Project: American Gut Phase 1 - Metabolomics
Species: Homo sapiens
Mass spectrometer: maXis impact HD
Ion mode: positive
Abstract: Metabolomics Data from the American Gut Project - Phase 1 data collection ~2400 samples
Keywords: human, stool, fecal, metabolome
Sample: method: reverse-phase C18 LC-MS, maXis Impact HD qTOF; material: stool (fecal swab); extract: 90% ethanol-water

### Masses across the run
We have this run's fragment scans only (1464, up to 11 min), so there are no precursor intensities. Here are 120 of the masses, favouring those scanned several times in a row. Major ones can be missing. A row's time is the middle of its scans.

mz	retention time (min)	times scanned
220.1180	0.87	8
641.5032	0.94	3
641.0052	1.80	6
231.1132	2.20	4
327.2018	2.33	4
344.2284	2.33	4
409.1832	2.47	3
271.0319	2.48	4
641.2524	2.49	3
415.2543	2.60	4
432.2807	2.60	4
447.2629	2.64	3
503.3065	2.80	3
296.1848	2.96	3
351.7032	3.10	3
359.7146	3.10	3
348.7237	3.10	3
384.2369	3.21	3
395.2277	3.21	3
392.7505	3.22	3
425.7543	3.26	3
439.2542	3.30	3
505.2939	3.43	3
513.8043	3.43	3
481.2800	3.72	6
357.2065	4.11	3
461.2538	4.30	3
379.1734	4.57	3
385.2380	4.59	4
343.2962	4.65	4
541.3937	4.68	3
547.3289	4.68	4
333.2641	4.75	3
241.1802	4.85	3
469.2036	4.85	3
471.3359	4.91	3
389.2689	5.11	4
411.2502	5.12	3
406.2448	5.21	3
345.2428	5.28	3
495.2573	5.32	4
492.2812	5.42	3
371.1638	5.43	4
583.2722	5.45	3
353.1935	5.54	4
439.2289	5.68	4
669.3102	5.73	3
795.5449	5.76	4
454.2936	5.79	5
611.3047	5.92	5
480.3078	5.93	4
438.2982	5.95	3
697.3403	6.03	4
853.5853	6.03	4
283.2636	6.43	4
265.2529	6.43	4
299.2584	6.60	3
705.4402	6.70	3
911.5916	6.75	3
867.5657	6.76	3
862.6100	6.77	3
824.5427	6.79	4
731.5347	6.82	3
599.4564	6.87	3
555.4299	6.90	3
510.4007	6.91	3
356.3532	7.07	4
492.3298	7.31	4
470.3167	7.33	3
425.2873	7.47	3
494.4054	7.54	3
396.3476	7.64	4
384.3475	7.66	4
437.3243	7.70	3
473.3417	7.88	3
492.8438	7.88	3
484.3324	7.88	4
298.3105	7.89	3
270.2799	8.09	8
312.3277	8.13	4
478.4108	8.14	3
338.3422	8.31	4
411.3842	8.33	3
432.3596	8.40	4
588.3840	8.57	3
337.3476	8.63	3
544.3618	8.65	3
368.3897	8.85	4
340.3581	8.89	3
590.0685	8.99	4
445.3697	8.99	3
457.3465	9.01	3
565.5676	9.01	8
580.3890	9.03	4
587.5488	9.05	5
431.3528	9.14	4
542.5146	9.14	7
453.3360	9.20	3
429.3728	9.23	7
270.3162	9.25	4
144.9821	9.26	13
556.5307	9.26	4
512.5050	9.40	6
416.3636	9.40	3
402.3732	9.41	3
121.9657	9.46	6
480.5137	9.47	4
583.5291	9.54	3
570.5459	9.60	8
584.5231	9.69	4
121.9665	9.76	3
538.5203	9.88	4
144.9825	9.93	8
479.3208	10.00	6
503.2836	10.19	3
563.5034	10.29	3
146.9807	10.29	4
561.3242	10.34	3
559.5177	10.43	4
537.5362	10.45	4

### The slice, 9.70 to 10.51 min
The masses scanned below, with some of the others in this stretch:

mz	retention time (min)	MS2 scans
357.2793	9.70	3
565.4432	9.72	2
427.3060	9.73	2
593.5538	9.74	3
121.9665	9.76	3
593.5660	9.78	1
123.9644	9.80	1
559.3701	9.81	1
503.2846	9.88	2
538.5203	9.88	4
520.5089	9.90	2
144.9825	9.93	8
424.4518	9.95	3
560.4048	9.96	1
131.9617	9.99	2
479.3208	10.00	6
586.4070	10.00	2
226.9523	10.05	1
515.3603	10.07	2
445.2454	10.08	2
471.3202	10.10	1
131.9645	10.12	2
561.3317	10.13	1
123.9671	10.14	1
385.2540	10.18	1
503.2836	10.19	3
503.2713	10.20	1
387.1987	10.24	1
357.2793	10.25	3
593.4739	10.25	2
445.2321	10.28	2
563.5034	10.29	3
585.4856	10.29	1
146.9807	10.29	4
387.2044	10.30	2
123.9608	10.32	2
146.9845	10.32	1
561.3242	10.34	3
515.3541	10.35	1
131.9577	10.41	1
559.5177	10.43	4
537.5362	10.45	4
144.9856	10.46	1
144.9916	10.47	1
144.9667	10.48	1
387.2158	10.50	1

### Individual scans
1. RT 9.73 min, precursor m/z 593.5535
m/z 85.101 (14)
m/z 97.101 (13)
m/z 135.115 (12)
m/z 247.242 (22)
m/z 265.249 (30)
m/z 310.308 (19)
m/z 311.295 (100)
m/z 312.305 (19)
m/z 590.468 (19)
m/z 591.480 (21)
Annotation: Best ion formula, uncertain: C38H73O4+.
Peak assignments: 85.101 C6H13+; 97.101 C7H13+; 247.242 C18H31+; 311.295 C20H39O2+

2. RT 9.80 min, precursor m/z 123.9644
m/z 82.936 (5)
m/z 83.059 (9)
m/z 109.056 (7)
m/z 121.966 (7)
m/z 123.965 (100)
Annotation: Likely inorganic or metal-containing ion. A better scan would help confirm this.

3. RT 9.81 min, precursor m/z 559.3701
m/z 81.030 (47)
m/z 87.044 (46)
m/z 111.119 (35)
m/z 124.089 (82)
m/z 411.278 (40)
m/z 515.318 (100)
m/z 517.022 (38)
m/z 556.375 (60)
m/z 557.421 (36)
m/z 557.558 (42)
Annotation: Fragments with one fitting formula: 87.044 C4H7O2+.

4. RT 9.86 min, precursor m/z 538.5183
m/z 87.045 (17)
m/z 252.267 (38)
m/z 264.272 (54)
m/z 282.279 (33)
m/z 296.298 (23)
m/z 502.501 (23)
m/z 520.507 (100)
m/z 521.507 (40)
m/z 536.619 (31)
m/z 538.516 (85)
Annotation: Ion C34H68NO3+, likely [M+H]+ of C34H67NO3; structure open. Class: Sphingolipids.
Peak assignments: 87.045 C4H7O2+; 252.267 C17H34N+; 282.279 C18H36NO+; 520.507 C34H66NO2+; 538.516 C34H68NO3+ precursor

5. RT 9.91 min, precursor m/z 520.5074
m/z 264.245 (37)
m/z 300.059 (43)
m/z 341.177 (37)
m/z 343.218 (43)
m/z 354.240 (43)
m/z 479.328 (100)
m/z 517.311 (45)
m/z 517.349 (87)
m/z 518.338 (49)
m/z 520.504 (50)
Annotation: Ion formula C34H66NO2+; adduct and structure open. A better scan would help confirm this. Much of the strong signal is not assigned to this ion.

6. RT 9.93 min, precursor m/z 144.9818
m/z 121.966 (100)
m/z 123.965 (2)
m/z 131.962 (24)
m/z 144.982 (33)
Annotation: Likely inorganic or metal-containing ion.

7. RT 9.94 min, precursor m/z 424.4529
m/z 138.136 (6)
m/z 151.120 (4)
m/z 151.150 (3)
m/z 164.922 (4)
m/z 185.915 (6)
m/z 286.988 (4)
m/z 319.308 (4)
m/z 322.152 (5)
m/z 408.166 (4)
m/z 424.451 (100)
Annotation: Best ion formula, uncertain: C28H58NO+. A better scan would help confirm this.

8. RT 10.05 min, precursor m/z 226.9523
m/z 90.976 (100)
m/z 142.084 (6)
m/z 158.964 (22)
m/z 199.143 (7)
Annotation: Likely salt cluster ion.

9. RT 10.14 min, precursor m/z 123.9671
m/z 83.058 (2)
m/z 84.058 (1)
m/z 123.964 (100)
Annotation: Likely inorganic or metal-containing ion. A better scan would help confirm this.

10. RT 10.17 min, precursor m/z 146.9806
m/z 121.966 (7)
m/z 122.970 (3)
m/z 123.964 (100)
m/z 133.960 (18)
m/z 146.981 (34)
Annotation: Likely inorganic or metal-containing ion.

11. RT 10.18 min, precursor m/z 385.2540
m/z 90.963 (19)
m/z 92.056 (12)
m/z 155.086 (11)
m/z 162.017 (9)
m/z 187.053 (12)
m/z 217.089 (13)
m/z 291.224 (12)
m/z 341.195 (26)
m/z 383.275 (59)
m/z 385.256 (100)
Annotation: Fragments with one fitting formula: 155.086 C12H11+.

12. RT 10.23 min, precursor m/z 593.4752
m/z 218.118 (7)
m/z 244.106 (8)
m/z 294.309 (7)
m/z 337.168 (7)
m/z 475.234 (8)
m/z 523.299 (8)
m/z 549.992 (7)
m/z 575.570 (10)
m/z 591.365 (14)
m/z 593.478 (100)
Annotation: Best ion formula, uncertain: C36H65O6+. A better scan would help confirm this.

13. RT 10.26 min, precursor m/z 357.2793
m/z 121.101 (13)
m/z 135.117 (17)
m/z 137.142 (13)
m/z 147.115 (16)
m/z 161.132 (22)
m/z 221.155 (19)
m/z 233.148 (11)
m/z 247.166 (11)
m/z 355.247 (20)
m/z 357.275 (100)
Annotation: Fragments with one fitting formula: 161.132 C12H17+, 135.117 C10H15+, 121.101 C9H13+.

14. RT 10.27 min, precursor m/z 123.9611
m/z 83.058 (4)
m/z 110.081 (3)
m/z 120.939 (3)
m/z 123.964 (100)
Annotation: Likely inorganic or metal-containing ion. A better scan would help confirm this.

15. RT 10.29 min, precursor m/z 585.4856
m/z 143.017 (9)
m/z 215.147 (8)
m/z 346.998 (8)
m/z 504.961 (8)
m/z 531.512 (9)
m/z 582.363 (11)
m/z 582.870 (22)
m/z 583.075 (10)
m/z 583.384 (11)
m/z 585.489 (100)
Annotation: Best ion formula, uncertain: C38H65O4+. A better scan would help confirm this.

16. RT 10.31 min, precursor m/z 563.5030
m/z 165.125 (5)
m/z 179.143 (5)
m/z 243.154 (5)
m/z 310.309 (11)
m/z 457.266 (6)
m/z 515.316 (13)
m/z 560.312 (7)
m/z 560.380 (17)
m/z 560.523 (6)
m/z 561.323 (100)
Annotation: Ion formula C36H67O4+; adduct and structure open. A better scan would help confirm this. Much of the strong signal is not assigned to this ion.

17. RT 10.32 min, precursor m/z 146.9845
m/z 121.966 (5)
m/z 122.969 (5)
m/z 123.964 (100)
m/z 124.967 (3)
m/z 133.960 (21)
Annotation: Likely inorganic or metal-containing ion.

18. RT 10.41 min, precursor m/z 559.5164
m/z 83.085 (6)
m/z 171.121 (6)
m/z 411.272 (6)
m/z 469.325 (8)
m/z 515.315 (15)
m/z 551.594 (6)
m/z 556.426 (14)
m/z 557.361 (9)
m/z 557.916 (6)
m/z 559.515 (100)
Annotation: Best ion formula, uncertain: C34H68N2NaO2+. This ion alone may not settle the call.

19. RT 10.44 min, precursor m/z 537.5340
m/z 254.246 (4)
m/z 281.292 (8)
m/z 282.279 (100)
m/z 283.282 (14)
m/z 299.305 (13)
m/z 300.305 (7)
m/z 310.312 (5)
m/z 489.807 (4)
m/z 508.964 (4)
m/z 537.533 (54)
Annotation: Tentatively N-[2-(hexadecanoylamino)ethyl]hexadecanamide, CCCCCCCCCCCCCCCC(=O)NCCNC(=O)CCCCCCCCCCCCCCC or a related isomer (C34H68N2O2, [M+H]+). Class: Fatty Acyls. A better scan would help confirm this.
Peak assignments: 282.279 C18H36NO+; 299.305 C18H39N2O+; 537.533 C34H69N2O2+ precursor

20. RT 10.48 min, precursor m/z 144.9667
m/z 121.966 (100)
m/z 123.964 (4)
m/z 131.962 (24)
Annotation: Likely inorganic or metal-containing ion.

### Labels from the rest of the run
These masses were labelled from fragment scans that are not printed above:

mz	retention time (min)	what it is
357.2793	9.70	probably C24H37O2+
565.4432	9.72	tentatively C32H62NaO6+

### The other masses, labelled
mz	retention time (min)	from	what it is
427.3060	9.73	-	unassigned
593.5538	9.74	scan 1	tentatively C38H73O4+
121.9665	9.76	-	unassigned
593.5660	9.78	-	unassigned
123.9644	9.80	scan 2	probably an inorganic or metal-containing ion
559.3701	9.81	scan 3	unassigned
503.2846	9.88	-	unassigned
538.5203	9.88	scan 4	probably C34H67NO3 [M+H]+
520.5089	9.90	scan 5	probably C34H66NO2+ (the spectrum may be mixed)
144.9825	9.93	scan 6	probably an inorganic or metal-containing ion
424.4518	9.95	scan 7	tentatively C28H58NO+
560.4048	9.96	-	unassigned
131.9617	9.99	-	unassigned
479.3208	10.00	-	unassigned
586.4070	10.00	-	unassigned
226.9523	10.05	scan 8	probably a salt cluster ion
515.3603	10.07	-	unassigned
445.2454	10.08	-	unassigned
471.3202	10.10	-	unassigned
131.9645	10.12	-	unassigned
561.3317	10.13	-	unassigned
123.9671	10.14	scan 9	probably an inorganic or metal-containing ion
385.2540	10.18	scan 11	unassigned
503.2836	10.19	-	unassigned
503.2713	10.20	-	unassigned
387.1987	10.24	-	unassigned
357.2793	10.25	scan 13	unassigned
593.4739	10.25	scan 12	tentatively C36H65O6+
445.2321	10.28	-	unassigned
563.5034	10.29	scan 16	probably C36H67O4+ (the spectrum may be mixed)
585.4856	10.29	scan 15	tentatively C38H65O4+
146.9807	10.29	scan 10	probably an inorganic or metal-containing ion
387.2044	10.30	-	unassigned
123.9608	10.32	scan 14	probably an inorganic or metal-containing ion
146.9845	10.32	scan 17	probably an inorganic or metal-containing ion
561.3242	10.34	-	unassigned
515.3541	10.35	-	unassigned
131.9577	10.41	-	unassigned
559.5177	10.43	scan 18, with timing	probably [M+Na]+ of the molecule that gives 537.5362 (tentatively N-[2-(hexadecanoylamino)ethyl]hexadecanamide or an isomer), usually a lab contaminant
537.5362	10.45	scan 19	tentatively N-[2-(hexadecanoylamino)ethyl]hexadecanamide or an isomer, C34H68N2O2 [M+H]+, usually a lab contaminant
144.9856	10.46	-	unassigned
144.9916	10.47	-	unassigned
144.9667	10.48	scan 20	probably an inorganic or metal-containing ion
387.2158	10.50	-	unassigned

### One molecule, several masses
- At 10.45 min, 2 masses probably come from one molecule, tentatively N-[2-(hexadecanoylamino)ethyl]hexadecanamide or an isomer (C34H68N2O2), usually a lab contaminant: 537.5362 [M+H]+ and 559.5177 [M+Na]+.